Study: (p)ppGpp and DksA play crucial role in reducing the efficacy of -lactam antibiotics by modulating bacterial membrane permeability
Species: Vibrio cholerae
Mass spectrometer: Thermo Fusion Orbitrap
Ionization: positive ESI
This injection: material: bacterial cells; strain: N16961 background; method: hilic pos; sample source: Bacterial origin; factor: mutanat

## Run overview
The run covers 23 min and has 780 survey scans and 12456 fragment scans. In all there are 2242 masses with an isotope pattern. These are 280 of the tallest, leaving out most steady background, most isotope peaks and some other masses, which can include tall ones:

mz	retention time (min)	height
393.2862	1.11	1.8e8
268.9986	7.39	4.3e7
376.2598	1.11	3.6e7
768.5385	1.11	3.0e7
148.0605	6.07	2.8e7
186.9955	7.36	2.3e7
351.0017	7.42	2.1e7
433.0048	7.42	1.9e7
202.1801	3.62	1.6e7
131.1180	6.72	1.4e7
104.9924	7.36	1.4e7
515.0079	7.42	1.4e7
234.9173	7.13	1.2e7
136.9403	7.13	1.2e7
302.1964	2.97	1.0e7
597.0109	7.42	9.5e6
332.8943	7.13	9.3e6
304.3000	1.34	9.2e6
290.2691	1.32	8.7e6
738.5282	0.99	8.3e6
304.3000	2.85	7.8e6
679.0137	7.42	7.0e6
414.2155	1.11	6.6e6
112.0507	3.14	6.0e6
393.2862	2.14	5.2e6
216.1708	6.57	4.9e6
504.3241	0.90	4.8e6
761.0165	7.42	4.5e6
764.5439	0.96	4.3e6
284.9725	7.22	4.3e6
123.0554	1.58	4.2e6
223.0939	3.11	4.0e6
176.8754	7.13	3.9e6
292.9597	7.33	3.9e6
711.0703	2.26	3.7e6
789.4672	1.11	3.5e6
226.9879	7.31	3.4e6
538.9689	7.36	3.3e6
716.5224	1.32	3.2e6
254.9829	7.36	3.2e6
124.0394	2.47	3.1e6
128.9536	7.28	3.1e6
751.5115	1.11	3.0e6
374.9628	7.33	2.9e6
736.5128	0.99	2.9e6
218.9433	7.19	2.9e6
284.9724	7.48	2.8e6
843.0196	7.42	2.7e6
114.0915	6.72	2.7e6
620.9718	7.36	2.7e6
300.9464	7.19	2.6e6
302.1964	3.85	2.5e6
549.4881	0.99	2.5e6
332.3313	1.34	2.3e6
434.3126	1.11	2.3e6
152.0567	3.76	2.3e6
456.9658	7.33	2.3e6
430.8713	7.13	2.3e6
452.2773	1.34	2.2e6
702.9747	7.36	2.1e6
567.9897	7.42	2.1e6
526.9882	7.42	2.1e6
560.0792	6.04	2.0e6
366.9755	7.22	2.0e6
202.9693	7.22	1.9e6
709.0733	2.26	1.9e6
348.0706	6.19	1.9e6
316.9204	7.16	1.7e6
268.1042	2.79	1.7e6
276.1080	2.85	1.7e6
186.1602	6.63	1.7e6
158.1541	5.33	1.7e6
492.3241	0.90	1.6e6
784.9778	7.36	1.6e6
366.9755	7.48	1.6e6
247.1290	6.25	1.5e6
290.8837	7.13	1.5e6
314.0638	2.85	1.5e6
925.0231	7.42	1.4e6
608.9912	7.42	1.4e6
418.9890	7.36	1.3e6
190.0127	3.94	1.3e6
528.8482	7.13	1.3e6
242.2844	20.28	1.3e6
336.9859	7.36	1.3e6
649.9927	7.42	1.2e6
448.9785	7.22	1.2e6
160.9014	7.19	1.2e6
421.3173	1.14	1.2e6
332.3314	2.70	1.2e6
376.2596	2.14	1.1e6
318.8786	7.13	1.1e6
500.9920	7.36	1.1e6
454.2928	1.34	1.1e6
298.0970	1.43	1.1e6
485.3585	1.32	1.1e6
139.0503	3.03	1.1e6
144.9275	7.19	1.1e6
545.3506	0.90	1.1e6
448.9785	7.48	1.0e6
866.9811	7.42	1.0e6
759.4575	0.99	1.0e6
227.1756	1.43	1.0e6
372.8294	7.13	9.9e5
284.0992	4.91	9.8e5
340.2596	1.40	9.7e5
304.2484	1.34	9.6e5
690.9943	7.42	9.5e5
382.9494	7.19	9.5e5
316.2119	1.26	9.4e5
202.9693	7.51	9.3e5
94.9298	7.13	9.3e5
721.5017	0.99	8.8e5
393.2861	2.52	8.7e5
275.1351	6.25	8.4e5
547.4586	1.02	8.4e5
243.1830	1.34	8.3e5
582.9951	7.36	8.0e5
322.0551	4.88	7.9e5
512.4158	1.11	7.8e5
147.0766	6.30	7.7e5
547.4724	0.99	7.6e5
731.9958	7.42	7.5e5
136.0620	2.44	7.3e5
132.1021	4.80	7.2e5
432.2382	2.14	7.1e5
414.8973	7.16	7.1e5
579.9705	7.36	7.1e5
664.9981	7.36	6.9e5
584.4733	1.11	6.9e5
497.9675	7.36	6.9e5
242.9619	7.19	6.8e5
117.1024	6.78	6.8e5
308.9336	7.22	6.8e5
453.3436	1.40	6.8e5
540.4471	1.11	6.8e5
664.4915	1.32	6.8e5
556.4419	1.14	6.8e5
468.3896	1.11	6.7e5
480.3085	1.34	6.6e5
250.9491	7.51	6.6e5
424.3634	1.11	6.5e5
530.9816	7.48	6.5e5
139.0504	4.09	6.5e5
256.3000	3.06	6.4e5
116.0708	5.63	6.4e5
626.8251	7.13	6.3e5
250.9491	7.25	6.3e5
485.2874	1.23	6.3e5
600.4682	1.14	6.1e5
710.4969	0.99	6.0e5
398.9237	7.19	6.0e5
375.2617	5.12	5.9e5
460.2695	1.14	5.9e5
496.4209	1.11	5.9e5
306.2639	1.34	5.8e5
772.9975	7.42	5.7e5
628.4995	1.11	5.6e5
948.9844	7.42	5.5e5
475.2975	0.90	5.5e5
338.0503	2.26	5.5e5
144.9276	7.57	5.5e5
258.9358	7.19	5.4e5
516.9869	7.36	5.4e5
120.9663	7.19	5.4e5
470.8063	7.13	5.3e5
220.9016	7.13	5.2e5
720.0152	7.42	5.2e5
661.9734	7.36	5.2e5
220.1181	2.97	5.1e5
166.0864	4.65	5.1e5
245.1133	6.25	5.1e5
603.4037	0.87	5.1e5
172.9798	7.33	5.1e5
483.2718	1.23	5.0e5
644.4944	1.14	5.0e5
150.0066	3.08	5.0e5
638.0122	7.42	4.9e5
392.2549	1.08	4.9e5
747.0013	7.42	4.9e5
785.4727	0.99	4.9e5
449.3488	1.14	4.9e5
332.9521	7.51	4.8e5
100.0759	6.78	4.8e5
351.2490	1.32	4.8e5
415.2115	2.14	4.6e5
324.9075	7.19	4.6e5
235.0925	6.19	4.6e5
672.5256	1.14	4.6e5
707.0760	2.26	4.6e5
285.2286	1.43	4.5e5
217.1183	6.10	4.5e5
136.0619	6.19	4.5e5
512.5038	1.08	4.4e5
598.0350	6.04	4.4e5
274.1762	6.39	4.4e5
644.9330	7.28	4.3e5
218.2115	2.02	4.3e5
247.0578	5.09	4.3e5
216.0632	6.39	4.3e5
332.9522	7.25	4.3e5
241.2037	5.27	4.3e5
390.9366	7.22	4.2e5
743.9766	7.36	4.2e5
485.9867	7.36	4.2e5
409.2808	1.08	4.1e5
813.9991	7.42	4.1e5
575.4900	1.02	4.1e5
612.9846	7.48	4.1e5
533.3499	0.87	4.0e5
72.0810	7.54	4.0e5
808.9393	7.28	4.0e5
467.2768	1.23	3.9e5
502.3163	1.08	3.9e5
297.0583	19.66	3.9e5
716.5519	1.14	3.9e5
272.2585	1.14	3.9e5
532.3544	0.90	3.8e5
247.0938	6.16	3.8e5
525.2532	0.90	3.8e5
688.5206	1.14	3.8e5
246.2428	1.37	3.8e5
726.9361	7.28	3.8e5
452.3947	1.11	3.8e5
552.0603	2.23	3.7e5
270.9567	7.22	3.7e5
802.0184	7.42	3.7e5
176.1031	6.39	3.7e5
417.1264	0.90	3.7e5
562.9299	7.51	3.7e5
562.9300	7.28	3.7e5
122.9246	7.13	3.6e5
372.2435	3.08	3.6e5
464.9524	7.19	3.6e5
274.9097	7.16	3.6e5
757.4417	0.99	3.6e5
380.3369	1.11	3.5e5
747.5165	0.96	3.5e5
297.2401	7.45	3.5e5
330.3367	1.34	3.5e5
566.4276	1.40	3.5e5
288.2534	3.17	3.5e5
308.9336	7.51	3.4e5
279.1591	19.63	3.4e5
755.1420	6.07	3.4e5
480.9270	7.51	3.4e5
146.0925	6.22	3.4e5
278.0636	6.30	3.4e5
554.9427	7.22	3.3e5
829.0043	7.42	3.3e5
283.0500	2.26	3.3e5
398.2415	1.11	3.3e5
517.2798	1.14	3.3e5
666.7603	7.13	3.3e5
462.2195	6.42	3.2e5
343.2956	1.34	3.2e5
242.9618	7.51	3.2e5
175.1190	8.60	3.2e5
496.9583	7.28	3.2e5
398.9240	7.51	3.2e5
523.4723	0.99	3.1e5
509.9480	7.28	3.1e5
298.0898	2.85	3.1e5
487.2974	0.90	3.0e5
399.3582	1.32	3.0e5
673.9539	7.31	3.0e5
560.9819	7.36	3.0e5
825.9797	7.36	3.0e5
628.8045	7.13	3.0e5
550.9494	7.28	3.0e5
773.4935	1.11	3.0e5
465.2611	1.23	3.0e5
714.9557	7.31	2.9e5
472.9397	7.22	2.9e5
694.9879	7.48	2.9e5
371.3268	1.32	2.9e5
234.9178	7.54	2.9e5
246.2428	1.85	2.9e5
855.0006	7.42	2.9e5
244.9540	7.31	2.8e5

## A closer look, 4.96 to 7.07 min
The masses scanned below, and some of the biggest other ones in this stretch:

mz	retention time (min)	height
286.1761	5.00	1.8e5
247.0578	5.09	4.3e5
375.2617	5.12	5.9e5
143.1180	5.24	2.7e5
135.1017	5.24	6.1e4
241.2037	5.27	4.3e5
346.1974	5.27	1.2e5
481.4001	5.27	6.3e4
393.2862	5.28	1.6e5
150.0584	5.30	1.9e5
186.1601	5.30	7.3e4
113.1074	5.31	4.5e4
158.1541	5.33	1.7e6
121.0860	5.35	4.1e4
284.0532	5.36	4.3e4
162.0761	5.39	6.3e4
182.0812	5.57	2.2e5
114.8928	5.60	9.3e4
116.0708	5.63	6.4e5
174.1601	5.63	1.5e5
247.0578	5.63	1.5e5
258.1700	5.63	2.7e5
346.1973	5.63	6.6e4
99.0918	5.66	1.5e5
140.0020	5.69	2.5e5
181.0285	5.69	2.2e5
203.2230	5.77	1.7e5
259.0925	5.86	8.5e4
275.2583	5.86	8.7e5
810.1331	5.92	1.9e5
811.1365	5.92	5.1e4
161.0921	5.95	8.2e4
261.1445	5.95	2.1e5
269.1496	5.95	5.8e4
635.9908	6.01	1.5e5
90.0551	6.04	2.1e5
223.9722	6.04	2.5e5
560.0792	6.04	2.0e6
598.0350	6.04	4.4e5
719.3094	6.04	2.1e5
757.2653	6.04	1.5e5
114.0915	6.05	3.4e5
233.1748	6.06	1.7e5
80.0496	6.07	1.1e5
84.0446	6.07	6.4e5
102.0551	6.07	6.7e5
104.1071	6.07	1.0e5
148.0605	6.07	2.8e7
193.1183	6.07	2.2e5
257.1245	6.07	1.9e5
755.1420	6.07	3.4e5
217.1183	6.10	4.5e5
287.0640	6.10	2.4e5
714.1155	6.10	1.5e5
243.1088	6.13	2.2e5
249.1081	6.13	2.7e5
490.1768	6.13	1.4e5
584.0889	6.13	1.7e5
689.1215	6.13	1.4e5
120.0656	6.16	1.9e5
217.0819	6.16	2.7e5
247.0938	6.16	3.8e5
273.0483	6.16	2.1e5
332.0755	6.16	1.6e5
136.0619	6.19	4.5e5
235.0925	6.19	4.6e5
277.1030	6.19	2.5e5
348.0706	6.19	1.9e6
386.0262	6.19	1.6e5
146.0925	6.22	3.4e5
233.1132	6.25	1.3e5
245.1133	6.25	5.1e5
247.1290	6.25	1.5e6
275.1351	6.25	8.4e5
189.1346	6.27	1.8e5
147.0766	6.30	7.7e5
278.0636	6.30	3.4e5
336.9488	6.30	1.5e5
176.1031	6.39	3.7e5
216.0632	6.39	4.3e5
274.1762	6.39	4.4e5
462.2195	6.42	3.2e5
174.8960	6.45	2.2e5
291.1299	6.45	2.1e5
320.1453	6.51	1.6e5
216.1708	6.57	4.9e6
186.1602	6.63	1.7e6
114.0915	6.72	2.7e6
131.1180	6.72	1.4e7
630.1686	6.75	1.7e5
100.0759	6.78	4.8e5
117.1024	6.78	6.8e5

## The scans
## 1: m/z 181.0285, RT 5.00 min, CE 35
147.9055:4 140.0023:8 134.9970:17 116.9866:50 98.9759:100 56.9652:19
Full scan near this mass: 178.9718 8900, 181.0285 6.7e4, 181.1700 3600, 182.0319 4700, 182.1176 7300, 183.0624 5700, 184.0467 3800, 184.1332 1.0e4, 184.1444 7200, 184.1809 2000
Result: Likely inorganic or metal-containing ion. Estimated probability 0.80.

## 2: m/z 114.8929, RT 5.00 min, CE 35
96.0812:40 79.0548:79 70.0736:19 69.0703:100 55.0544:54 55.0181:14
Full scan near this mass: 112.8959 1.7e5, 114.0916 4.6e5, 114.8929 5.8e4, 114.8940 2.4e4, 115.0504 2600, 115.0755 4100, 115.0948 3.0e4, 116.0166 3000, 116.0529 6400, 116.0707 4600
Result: No confident match or formula. The spectrum may be mixed.

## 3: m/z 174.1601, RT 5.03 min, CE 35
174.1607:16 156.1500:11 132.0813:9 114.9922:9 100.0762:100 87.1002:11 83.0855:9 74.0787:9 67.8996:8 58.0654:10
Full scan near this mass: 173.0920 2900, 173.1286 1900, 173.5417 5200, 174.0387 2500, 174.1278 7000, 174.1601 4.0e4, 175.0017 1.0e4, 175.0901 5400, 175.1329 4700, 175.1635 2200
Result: Tentatively N-[3-(3-aminopropylamino)propyl]acetamide, CC(=O)NCCCNCCCN or a related isomer (C8H19N3O, [M+H]+). Estimated probability 0.51. Class: Carboxylic acids and derivatives.
Annotated peaks:
- 58.0654: C3H8N+
- 83.0855: C6H11+ loss of C2H9N3O
- 100.0762: C5H10NO+ loss of C3H10N2
- 156.1500: C8H18N3+ loss of H2O
- 174.1607: C8H20N3O+ (precursor)
Chance of each structure for C8H19N3O [M+H]+:
- 0.36 N-[3-(3-aminopropylamino)propyl]acetamide, CC(=O)NCCCNCCCN
- 0.64 not listed

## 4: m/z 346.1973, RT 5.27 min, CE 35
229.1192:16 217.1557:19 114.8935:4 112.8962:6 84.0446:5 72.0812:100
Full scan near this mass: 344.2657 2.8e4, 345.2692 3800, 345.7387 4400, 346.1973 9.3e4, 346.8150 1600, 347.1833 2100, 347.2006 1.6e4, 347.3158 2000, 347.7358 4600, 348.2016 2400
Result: Tentatively Val-Glu-Val, CC(C)C(N)C(=O)NC(CCC(=O)O)C(=O)NC(C(=O)O)C(C)C or a related isomer (C15H27N3O6, [M+H]+). Estimated probability 0.50. Class: Carboxylic acids and derivatives.
Annotated peaks:
- 72.0812: C4H10N+
- 84.0446: C4H6NO+
- 217.1557: C10H21N2O3+
- 229.1192: C10H17N2O4+

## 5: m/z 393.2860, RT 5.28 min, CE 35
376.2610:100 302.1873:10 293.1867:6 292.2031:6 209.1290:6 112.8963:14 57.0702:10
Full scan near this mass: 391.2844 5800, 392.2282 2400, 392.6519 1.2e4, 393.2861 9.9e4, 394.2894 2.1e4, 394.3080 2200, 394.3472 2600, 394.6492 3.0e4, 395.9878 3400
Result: Tentatively CC(C)(C)C(=O)Nc1cc(NC(=O)C(C)(C)C)cc(NC(=O)C(C)(C)C)c1 or a related isomer (C21H33N3O3, [M+NH4]+). Estimated probability 0.51. Class: Benzene and substituted derivatives.
Annotated peaks:
- 57.0702: C4H9+
- 209.1290: C11H17N2O2+
- 292.2031: C16H26N3O2+
- 293.1867: C16H25N2O3+
- 376.2610: C21H34N3O3+ loss of NH3
Chance of each structure for C21H33N3O3 [M+NH4]+:
- 0.36 CC(C)(C)C(=O)Nc1cc(NC(=O)C(C)(C)C)cc(NC(=O)C(C)(C)C)c1
- 0.64 not listed

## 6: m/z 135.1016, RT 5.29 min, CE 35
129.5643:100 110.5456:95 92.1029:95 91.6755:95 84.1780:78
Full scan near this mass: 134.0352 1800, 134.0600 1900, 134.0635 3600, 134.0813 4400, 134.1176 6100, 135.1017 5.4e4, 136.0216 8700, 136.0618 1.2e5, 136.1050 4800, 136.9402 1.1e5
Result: Composition C6H15O3+; not identified further. A better scan would help confirm this. Much of the strong signal is not assigned to this ion.

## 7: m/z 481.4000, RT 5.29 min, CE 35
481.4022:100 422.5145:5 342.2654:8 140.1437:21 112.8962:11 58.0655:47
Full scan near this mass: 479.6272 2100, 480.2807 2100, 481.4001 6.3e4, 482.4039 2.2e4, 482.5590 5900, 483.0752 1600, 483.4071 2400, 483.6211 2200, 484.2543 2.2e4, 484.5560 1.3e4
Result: C28H53N2O4+; most likely C28H52N2O4 as [M+H]+. No structure assigned. Estimated probability 0.98. Class: Fatty Acyls.
Annotated peaks:
- 58.0655: C3H8N+
- 140.1437: C9H18N+
- 342.2654: C19H36NO4+
- 481.4022: C28H53N2O4+ (precursor)
Chance of each structure for C28H52N2O4 [M+H]+:
- 0.21 Bis(2,2,6,6-tetramethyl-4-piperidyl)sebacate, CC1(C)CC(OC(=O)CCCCCCCCC(=O)OC2CC(C)(C)NC(C)(C)C2)CC(C)(C)N1
- 0.05 CC1(C)CC(OC(=O)C(CCCCCCCC(=O)O)C2CC(C)(C)NC(C)(C)C2)CC(C)(C)N1
- 0.04 CCCCCCCC(C(=O)OC1CC(C)(C)NC(C)(C)C1)C(=O)OC1CC(C)(C)NC(C)(C)C1
- 0.70 not listed

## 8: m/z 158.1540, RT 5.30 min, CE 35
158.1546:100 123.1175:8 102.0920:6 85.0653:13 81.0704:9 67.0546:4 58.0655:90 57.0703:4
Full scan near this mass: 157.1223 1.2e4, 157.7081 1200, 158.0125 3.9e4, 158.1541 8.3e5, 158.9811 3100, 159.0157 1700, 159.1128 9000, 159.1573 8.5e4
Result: Likely 2,2,6,6-Tetramethyl-4-piperidinol, CC1(C)CC(O)CC(C)(C)N1 (C9H19NO, [M+H]+). Estimated probability 0.76.
Annotated peaks:
- 57.0703: C4H9+
- 58.0655: C3H8N+
- 67.0546: C5H7+
- 81.0704: C6H9+
- 85.0653: C5H9O+ loss of C4H11N
- 102.0920: C5H12NO+ loss of C4H8
- 123.1175: C9H15+ loss of H2O + NH3
- 158.1546: C9H20NO+ (precursor)
Chance of each structure for C9H19NO [M+H]+:
- 0.76 2,2,6,6-Tetramethyl-4-piperidinol, CC1(C)CC(O)CC(C)(C)N1
- 0.24 not listed

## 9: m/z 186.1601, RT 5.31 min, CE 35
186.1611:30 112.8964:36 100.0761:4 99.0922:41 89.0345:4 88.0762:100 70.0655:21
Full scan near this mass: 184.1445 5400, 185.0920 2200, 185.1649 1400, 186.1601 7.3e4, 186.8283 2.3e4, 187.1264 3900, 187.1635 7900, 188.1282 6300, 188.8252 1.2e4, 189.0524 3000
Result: C9H20N3O+; most likely C9H19N3O as [M+H]+. No structure assigned. Estimated probability 0.80.
Annotated peaks:
- 70.0655: C4H8N+
- 88.0762: C4H10NO+ loss of C5H10N2
- 99.0922: C5H11N2+ loss of C4H9NO
- 100.0761: C5H10NO+ loss of C4H10N2
- 186.1611: C9H20N3O+ (precursor)

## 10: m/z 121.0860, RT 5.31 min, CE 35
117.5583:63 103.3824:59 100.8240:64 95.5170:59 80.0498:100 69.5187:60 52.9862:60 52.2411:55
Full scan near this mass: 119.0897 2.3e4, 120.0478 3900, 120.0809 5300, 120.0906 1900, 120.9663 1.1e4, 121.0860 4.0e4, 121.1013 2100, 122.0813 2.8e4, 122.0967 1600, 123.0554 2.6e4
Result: Composition C5H13O3+; not identified further. A better scan would help confirm this. Much of the strong signal is not assigned to this ion.

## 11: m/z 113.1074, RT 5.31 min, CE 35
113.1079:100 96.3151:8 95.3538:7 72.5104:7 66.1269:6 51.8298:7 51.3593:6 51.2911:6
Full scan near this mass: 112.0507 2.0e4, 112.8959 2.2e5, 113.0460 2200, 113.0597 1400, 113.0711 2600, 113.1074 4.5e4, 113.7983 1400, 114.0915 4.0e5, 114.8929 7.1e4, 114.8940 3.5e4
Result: Ion formula probably C6H13N2+. This ion alone may not settle the call. The spectrum may be mixed.

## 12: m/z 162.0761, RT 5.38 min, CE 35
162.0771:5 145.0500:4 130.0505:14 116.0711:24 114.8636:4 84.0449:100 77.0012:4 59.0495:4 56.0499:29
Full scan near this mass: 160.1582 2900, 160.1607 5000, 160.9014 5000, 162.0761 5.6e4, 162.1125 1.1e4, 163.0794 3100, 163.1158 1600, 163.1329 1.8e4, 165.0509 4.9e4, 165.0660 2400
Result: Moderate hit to Glutamic acid gamma methyl ester, O(C)C(=O)CCC(N)C(=O)O; C6H11NO4 as [M+H]+. The formula is firmer than the structure.
Annotated peaks:
- 56.0499: C3H6N+
- 84.0449: C4H6NO+ loss of C2H6O3
- 116.0711: C5H10NO2+ loss of CH2O2
- 130.0505: C5H8NO3+ loss of CH4O
- 145.0500: C6H9O4+ loss of NH3
- 162.0771: C6H12NO4+ (precursor)

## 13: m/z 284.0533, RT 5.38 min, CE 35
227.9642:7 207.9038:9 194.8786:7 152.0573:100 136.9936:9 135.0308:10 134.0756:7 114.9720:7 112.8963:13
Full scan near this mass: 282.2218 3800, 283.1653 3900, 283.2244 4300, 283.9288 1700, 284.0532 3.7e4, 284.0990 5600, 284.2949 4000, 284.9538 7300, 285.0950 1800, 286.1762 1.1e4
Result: Tentative formulas, best first: C11H14N3O2S2+ 0.09.

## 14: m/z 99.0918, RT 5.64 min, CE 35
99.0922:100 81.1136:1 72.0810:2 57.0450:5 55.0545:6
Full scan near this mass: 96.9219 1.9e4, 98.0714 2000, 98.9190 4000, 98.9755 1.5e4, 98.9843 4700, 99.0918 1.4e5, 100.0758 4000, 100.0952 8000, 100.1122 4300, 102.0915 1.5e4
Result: C5H11N2+; most likely C5H10N2 as [M+H]+. No structure assigned. Estimated probability 0.96.
Annotated peaks:
- 55.0545: C4H7+ loss of CH4N2
- 57.0450: C2H5N2+ loss of C3H6
- 72.0810: C4H10N+ loss of HCN
- 99.0922: C5H11N2+ (precursor)
Chance of each structure for C5H10N2 [M+H]+:
- 0.13 4,5,6,7-tetrahydro-1H-1,3-diazepine, C1=NCCCCN1
- 0.13 pyrrolidin-1-ylmethanimine, N=CN1CCCC1
- 0.03 5-methyl-1,4,5,6-tetrahydropyrimidine, CC1CN=CNC1
- 0.71 not listed

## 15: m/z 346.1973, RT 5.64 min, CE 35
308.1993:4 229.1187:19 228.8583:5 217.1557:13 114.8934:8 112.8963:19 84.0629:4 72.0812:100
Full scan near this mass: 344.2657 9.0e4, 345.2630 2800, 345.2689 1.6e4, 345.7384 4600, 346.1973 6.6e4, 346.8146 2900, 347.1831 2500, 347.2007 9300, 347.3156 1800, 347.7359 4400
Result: C15H28N3O6+; most likely C15H27N3O6 as [M+H]+. No structure assigned. Estimated probability 0.97. Class: Carboxylic acids and derivatives.
Annotated peaks:
- 72.0812: C4H10N+
- 217.1557: C10H21N2O3+
- 229.1187: C10H17N2O4+

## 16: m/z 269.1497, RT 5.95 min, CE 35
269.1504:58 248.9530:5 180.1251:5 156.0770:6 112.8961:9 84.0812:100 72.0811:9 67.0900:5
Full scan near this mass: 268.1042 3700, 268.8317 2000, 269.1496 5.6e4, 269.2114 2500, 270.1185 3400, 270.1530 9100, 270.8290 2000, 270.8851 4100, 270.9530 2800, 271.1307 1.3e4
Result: Ion formula probably C13H21N2O4+. This ion alone may not settle the call. Estimated probability 0.76.
Annotated peaks:
- 72.0811: C4H10N+
- 84.0812: C5H10N+
- 269.1504: C13H21N2O4+ (precursor)

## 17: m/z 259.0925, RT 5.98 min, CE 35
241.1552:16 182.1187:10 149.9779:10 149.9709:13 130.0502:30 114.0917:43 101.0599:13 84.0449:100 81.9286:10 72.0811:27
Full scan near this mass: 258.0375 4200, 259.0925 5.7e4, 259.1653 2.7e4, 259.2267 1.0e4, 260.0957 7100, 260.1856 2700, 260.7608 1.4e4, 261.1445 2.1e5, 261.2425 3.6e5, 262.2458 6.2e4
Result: Ion formula probably C10H15N2O6+. Estimated probability 0.78. Class: Carboxylic acids and derivatives.
Annotated peaks:
- 72.0811: C4H10N+
- 84.0449: C4H6NO+
- 101.0599: C5H9O2+
- 114.0917: C6H12NO+
- 130.0502: C5H8NO3+
Chance of each structure:
- 0.25 Pyroglutamic acid, O=C1CCC(C(=O)O)N1 as [2M+H]+
- 0.12 .gamma.-Glutamyl-L-glutamic Acid, NC(CCC(=O)NC(CCC(=O)O)C(=O)O)C(=O)O as [M+H-H2O]+
- 0.10 PyroGlu-Glu, O=C(O)CCC(NC(=O)C1CCC(=O)N1)C(=O)O as [M+H]+
- 0.06 O=C(O)CCC1N=C(O)C(CCC(=O)O)N=C1O as [M+H]+
- 0.47 not listed

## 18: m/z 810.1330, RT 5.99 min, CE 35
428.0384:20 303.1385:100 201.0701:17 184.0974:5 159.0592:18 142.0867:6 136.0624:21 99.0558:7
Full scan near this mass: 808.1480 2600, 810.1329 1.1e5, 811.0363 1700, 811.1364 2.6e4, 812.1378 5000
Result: Acetyl-CoA, C23H38N7O17P3S, [M+H]+, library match (level 2). SMILES CC(=O)SCCNC(=O)CCNC(=O)C(O)C(C)(C)COP(=O)(O)OP(=O)(O)OCC1OC(n2cnc3c(N)ncnc32)C(O)C1OP(=O)(O)O No standard was run, so an isomer is possible. Compound class: Fatty Acyls.
Annotated peaks:
- 136.0624: C5H6N5+ protonated adenine
- 159.0592: C6H11N2OS+

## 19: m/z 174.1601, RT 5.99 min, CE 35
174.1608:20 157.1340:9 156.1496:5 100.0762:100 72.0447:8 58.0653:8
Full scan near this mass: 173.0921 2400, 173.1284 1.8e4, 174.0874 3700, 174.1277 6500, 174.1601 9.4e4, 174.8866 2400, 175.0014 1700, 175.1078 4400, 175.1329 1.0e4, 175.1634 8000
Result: Composition C8H20N3O+; not identified further. Estimated probability 1.00. Class: Carboxylic acids and derivatives.
Annotated peaks:
- 58.0653: C3H8N+
- 72.0447: C3H6NO+
- 100.0762: C5H10NO+ loss of C3H10N2
- 156.1496: C8H18N3+ loss of H2O
- 157.1340: C8H17N2O+ loss of NH3
- 174.1608: C8H20N3O+ (precursor)

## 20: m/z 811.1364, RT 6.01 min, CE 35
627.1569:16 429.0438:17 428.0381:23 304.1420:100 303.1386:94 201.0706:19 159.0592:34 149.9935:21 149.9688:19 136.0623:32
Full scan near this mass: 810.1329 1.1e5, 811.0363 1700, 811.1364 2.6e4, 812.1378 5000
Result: Likely Acetyl-CoA, CC(=O)SCCNC(=O)CCNC(=O)C(O)C(C)(C)COP(=O)(O)OP(=O)(O)OCC1OC(n2cnc3c(N)ncnc32)C(O)C1OP(=O)(O)O (C23H38N7O17P3S, [M+H]+). Estimated probability 0.77. Class: Fatty Acyls. The selected precursor is its M+1 isotope peak.

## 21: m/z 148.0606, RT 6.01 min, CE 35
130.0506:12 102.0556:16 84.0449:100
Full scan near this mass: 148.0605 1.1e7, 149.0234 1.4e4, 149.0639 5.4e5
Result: Best structure, with high confidence: glutamic acid, NC(CCC(=O)O)C(=O)O (C5H9NO4, [M+H]+). Estimated probability 0.94. Class: Carboxylic acids and derivatives.
Annotated peaks:
- 84.0449: C4H6NO+ loss of CH2O2 + H2O
- 102.0556: C4H8NO2+ loss of CH2O2
- 130.0506: C5H8NO3+ loss of H2O
Chance of each structure for C5H9NO4 [M+H]+:
- 0.94 glutamic acid, NC(CCC(=O)O)C(=O)O
- 0.06 not listed

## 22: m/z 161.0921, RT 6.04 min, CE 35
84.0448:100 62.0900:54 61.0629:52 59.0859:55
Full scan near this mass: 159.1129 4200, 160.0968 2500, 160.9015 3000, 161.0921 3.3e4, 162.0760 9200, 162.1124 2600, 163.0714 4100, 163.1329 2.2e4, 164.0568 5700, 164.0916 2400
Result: Composition C6H13N2O3+; not identified further. Estimated probability 0.93.
Annotated peaks:
- 59.0859: C4H11+
- 84.0448: C4H6NO+ loss of C2H7NO2
Chance of each structure for C6H12N2O3 [M+H]+:
- 0.10 N5-methylglutamine, CNC(=O)CCC(N)C(=O)O
- 0.90 not listed

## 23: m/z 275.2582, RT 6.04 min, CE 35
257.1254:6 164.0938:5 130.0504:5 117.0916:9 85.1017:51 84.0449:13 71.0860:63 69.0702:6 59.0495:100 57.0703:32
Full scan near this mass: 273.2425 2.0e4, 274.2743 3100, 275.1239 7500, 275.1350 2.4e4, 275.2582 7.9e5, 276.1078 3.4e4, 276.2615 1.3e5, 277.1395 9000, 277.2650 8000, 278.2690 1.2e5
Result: C16H35O3+; most likely C16H34O3 as [M+H]+. No structure assigned. Estimated probability 0.97.
Annotated peaks:
- 57.0703: C4H9+
- 59.0495: C3H7O+
- 69.0702: C5H9+
- 71.0860: C5H11+
- 85.1017: C6H13+
- 117.0916: C6H13O2+
Chance of each structure for C16H34O3 [M+H]+:
- 0.11 1-(1-decoxypropan-2-yloxy)propan-2-ol, CCCCCCCCCCOCC(C)OCC(C)O
- 0.08 CC(C)CCCC(C)CCOCC(C)OCC(C)O (in silico)
- 0.81 not listed

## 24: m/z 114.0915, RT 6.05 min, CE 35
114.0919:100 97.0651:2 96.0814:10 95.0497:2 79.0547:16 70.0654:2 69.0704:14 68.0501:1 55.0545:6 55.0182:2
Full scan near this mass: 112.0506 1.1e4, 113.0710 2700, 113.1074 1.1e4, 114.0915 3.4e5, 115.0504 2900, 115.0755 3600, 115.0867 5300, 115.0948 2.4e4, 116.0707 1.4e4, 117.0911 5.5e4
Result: Composition C6H12NO+; not identified further. May be an in-source fragment. Estimated probability 1.00.
Annotated peaks:
- 55.0182: C3H3O+ loss of C3H9N
- 55.0545: C4H7+ loss of C2H5NO
- 68.0501: C4H6N+ loss of C2H6O
- 69.0704: C5H9+ loss of CH3NO
- 70.0654: C4H8N+ loss of C2H4O
- 79.0547: C6H7+ loss of H2O + NH3
- 96.0814: C6H10N+ loss of H2O
- 97.0651: C6H9O+ loss of NH3
- 114.0919: C6H12NO+ (precursor)

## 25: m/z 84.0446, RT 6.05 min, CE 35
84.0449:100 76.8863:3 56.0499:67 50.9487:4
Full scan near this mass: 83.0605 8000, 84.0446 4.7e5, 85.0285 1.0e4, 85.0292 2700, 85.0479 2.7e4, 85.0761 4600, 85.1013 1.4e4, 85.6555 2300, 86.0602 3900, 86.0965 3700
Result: Comes out with scan 21, which has this ion among its fragments, so it may be a piece broken off in the ion source. Going by this scan only: Composition C4H6NO+; not identified further. May be an in-source fragment. Estimated probability 0.98.
Annotated peaks:
- 56.0499: C3H6N+ loss of CO
- 84.0449: C4H6NO+ (precursor)

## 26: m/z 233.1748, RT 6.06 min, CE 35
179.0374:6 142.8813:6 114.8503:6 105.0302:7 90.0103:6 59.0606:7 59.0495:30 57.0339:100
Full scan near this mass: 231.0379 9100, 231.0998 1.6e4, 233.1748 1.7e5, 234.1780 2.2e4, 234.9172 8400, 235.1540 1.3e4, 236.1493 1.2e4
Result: Composition C12H25O4+; not identified further. Estimated probability 0.99.
Annotated peaks:
- 57.0339: C3H5O+
- 59.0495: C3H7O+

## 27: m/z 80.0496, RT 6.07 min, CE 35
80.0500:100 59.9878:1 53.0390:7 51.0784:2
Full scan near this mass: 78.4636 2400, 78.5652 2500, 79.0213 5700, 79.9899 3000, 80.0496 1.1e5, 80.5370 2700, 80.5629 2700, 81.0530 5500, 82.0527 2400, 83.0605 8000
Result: Composition C5H6N+; not identified further. Estimated probability 1.00.
Annotated peaks:
- 53.0390: C4H5+ loss of HCN
- 80.0500: C5H6N+ (precursor)

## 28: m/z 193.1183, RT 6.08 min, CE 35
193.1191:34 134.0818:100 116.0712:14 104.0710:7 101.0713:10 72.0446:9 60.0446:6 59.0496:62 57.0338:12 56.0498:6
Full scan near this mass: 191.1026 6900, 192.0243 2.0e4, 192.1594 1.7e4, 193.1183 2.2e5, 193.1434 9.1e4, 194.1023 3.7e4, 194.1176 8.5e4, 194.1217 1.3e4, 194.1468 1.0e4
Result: C7H17N2O4+; most likely C7H16N2O4 as [M+H]+. No structure assigned. Estimated probability 0.97. Class: Carboxylic acids and derivatives.
Annotated peaks:
- 56.0498: C3H6N+
- 57.0338: C3H5O+
- 59.0496: C3H7O+
- 60.0446: C2H6NO+
- 72.0446: C3H6NO+
- 101.0713: C4H9N2O+ loss of C3H8O3
- 104.0710: C4H10NO2+ loss of C3H7NO2
- 116.0712: C5H10NO2+ loss of C2H7NO2
- 134.0818: C5H12NO3+ loss of C2H5NO
- 193.1191: C7H17N2O4+ (precursor)
Chance of each structure for C7H16N2O4 [M+H]+:
- 0.49 NC(=O)CCNC(CO)(CO)CO
- 0.51 not listed

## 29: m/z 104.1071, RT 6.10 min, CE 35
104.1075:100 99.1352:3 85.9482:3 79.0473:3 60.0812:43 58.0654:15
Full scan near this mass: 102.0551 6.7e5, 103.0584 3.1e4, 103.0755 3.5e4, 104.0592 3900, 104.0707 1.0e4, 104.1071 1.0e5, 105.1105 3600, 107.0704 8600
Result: Composition C5H14NO+; not identified further. Estimated probability 1.00. Class: Organonitrogen compounds.
Annotated peaks:
- 58.0654: C3H8N+ loss of C2H6O
- 60.0812: C3H10N+ loss of C2H4O
- 104.1075: C5H14NO+ (precursor)

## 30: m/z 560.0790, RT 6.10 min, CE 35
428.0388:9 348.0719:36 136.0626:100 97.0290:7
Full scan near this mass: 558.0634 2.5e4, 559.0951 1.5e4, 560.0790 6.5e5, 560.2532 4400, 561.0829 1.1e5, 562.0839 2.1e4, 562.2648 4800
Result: [M+H]+ of C15H23N5O14P2: Adenosine 5'-diphosphoribose, Nc1ncnc2c1ncn2C1OC(COP(=O)(O)OP(=O)(O)OCC(O)C(O)C(O)C=O)C(O)C1O, or an isomer much like it. Estimated probability 1.00. Class: Purine nucleotides.
Annotated peaks:
- 97.0290: C5H5O2+
- 136.0626: C5H6N5+
- 428.0388: C10H16N5O10P2+
Chance of each structure for C15H23N5O14P2 [M+H]+:
- 0.13 Adenosine 5'-diphosphoribose, Nc1ncnc2c1ncn2C1OC(COP(=O)(O)OP(=O)(O)OCC2OC(O)C(O)C2O)C(O)C1O
- 0.87 not listed

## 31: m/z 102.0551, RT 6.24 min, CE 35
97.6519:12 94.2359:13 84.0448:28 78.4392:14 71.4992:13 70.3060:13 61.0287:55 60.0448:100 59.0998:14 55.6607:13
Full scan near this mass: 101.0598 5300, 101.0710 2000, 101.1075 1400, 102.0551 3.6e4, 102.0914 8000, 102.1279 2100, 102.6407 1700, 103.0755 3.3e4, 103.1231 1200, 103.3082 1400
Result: This mass peaks at the same time as that of scan 21, whose fragments include this mass, so it may be a piece formed before the scan. From this scan alone: Composition C4H8NO2+; not identified further. May be an in-source fragment. Estimated probability 1.00.
Annotated peaks:
- 60.0448: C2H6NO+ loss of C2H2O
- 61.0287: C2H5O2+ loss of C2H3N
- 84.0448: C4H6NO+ loss of H2O

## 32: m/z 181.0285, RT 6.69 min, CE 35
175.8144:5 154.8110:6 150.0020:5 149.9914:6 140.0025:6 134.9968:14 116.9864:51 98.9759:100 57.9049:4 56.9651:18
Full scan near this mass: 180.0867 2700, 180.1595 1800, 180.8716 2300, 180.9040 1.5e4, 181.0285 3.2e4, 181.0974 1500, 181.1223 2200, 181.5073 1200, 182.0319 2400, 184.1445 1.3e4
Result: Likely inorganic or metal-containing ion. Estimated probability 0.80.

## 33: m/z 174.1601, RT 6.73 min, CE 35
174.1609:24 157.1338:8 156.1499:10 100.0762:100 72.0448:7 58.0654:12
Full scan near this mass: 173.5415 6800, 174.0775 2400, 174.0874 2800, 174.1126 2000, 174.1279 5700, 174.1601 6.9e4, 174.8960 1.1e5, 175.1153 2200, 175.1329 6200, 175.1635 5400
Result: Tentatively N-[3-(3-aminopropylamino)propyl]acetamide, CC(=O)NCCCNCCCN or a related isomer (C8H19N3O, [M+H]+). Estimated probability 0.52. Class: Carboxylic acids and derivatives. The spectrum may be mixed.
Annotated peaks:
- 58.0654: C3H8N+
- 72.0448: C3H6NO+
- 100.0762: C5H10NO+ loss of C3H10N2
- 156.1499: C8H18N3+ loss of H2O
- 157.1338: C8H17N2O+ loss of NH3
- 174.1609: C8H20N3O+ (precursor)
Chance of each structure for C8H19N3O [M+H]+:
- 0.38 N-[3-(3-aminopropylamino)propyl]acetamide, CC(=O)NCCCNCCCN
- 0.62 not listed

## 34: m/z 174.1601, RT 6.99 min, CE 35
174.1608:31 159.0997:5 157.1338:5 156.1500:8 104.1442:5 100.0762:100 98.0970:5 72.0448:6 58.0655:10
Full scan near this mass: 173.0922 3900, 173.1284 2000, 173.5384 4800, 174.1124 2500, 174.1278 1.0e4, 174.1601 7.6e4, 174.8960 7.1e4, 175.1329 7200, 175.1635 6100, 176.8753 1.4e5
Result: Tentatively N-[3-(3-aminopropylamino)propyl]acetamide, CC(=O)NCCCNCCCN or a related isomer (C8H19N3O, [M+H]+). Estimated probability 0.52. Class: Carboxylic acids and derivatives. The spectrum may be mixed.
Annotated peaks:
- 58.0655: C3H8N+
- 72.0448: C3H6NO+
- 98.0970: C6H12N+ loss of C2H8N2O
- 100.0762: C5H10NO+ loss of C3H10N2
- 156.1500: C8H18N3+ loss of H2O
- 157.1338: C8H17N2O+ loss of NH3
- 174.1608: C8H20N3O+ (precursor)
Chance of each structure for C8H19N3O [M+H]+:
- 0.38 N-[3-(3-aminopropylamino)propyl]acetamide, CC(=O)NCCCNCCCN
- 0.62 not listed

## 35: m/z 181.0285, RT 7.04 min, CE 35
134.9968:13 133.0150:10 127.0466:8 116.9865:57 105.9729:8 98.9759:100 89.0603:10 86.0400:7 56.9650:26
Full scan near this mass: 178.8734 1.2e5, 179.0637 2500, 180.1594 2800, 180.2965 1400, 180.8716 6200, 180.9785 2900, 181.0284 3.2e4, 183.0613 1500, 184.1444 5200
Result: Likely inorganic or metal-containing ion. Estimated probability 0.80.

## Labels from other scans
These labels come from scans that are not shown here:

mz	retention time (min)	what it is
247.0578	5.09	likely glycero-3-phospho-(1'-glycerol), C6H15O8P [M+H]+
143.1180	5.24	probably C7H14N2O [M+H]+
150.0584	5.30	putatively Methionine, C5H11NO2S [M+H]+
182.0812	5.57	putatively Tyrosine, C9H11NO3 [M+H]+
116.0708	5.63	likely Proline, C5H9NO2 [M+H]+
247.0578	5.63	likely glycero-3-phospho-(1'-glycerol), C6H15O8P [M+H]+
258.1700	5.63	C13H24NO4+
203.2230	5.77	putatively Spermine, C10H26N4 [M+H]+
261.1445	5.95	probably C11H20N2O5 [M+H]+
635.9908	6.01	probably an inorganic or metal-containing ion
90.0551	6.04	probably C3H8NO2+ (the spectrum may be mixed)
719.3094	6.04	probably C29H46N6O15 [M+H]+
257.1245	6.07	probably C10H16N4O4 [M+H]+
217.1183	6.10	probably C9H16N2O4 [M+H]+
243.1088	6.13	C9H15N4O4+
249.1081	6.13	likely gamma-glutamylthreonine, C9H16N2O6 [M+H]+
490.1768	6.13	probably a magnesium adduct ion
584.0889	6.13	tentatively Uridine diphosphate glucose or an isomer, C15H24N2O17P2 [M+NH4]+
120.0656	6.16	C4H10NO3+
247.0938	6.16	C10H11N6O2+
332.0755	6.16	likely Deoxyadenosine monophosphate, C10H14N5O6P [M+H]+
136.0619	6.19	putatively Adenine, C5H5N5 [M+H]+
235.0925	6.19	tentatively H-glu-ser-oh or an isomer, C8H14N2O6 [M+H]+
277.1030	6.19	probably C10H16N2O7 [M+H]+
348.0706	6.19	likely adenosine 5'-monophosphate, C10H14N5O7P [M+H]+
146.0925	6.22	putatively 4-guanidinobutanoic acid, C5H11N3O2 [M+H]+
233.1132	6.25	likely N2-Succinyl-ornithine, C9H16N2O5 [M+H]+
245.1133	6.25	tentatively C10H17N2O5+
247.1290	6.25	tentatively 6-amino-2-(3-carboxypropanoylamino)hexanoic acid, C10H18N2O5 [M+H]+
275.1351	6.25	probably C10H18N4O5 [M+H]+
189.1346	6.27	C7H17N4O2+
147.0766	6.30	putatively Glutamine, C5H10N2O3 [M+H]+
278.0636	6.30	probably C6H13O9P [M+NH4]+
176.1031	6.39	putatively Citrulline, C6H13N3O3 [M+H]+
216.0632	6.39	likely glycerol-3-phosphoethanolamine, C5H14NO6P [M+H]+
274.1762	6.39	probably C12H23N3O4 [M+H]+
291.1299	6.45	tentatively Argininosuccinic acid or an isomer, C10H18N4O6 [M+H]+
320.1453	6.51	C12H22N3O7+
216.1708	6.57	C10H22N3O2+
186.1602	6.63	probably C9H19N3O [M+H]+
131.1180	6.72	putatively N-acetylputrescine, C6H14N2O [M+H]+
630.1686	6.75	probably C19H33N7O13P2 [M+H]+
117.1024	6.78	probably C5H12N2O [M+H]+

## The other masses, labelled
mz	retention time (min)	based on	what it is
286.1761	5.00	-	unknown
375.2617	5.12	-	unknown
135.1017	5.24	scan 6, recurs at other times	probably C6H15O3+ (the spectrum may be mixed) (perhaps background, or a peak's tail)
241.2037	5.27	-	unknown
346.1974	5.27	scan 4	tentatively Val-Glu-Val or an isomer, C15H27N3O6 [M+H]+
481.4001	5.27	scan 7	probably C28H52N2O4 [M+H]+
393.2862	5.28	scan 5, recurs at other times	tentatively CC(C)(C)C(=O)Nc1cc(NC(=O)C(C)(C)C)cc(NC(=O)C(C)(C)C)c1 or an isomer, C21H33N3O3 [M+NH4]+, usually a lab contaminant (perhaps background, or a peak's tail)
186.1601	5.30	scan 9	probably C9H19N3O [M+H]+
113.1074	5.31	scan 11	tentatively C6H13N2+ (the spectrum may be mixed)
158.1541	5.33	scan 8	likely 2,2,6,6-Tetramethyl-4-piperidinol, C9H19NO [M+H]+, usually a lab contaminant
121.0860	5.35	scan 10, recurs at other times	probably C5H13O3+ (the spectrum may be mixed) (perhaps background, or a peak's tail)
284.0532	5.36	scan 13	unknown
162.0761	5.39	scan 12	tentatively Glutamic acid gamma methyl ester or an isomer, C6H11NO4 [M+H]+
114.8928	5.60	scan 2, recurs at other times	unknown (perhaps background, or a peak's tail)
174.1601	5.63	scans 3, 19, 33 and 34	tentatively N-[3-(3-aminopropylamino)propyl]acetamide or an isomer, C8H19N3O [M+H]+
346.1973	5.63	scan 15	probably C15H27N3O6 [M+H]+
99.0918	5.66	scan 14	probably C5H10N2 [M+H]+
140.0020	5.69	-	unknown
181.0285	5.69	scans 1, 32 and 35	probably an inorganic or metal-containing ion
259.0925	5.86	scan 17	tentatively C10H15N2O6+
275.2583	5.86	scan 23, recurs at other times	probably C16H34O3 [M+H]+ (perhaps background, or a peak's tail)
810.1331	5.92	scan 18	putatively Acetyl-CoA, C23H38N7O17P3S [M+H]+
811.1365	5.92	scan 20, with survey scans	probably an isotope peak of 810.1331
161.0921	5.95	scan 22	C6H13N2O3+
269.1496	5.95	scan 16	tentatively C13H21N2O4+
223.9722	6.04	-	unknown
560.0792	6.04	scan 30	Adenosine 5'-diphosphoribose or an isomer, C15H23N5O14P2 [M+H]+
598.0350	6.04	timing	probably [M+K]+ of the molecule that gives 560.0792 (Adenosine 5'-diphosphoribose or an isomer)
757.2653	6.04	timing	probably [M+K]+ of the molecule that gives 719.3094 (C29H46N6O15)
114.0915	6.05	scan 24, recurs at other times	C6H12NO+ (perhaps background, or a peak's tail)
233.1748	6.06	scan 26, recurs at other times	C12H25O4+ (perhaps background, or a peak's tail)
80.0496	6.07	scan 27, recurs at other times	C5H6N+ (perhaps background, or a peak's tail)
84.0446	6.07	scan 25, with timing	C4H6NO+, probably an in-source fragment of the molecule that gives 148.0605 (glutamic acid)
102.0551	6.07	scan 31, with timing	C4H8NO2+, probably an in-source fragment of the molecule that gives 148.0605 (glutamic acid)
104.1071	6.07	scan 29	C5H14NO+
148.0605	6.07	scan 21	glutamic acid, C5H9NO4 [M+H]+
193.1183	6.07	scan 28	probably C7H16N2O4 [M+H]+
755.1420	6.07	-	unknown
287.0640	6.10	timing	probably [M+K]+ of the molecule that gives 249.1081 (likely gamma-glutamylthreonine)
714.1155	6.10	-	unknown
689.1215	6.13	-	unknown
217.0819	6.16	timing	probably [M+H-H2O]+ of the molecule that gives 235.0925 (tentatively H-glu-ser-oh or an isomer)
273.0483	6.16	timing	probably [M+K]+ of the molecule that gives 235.0925 (tentatively H-glu-ser-oh or an isomer)
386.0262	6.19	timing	probably [M+K]+ of the molecule that gives 348.0706 (likely adenosine 5'-monophosphate)
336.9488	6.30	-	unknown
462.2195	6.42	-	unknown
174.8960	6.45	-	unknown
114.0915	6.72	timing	probably [M+H-NH3]+ of the molecule that gives 131.1180 (putatively N-acetylputrescine)
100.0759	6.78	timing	probably [M+H-NH3]+ of the molecule that gives 117.1024 (C5H12N2O)

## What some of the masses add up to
- At 6.04 min, 2 masses probably come from one molecule, Adenosine 5'-diphosphoribose or an isomer (C15H23N5O14P2): 560.0792 [M+H]+ and 598.0350 [M+K]+.
- At 6.04 min, 2 masses probably come from one molecule, C29H46N6O15: 719.3094 [M+H]+ and 757.2653 [M+K]+.
- At 6.07 min, 3 masses probably come from one molecule, glutamic acid (C5H9NO4): 148.0605 [M+H]+, 84.0446 fragment and 102.0551 fragment.
- At 6.13 min, 2 masses probably come from one molecule, likely gamma-glutamylthreonine (C9H16N2O6): 249.1081 [M+H]+ and 287.0640 [M+K]+.
- At 6.19 min, 2 masses probably come from one molecule, likely adenosine 5'-monophosphate (C10H14N5O7P): 348.0706 [M+H]+ and 386.0262 [M+K]+.
- At 6.19 min, 3 masses probably come from one molecule, tentatively H-glu-ser-oh or an isomer (C8H14N2O6): 235.0925 [M+H]+, 273.0483 [M+K]+ and 217.0819 [M+H-H2O]+.
- At 6.72 min, 2 masses probably come from one molecule, putatively N-acetylputrescine (C6H14N2O): 131.1180 [M+H]+ and 114.0915 [M+H-NH3]+.
- At 6.78 min, 2 masses probably come from one molecule, C5H12N2O: 117.1024 [M+H]+ and 100.0759 [M+H-NH3]+.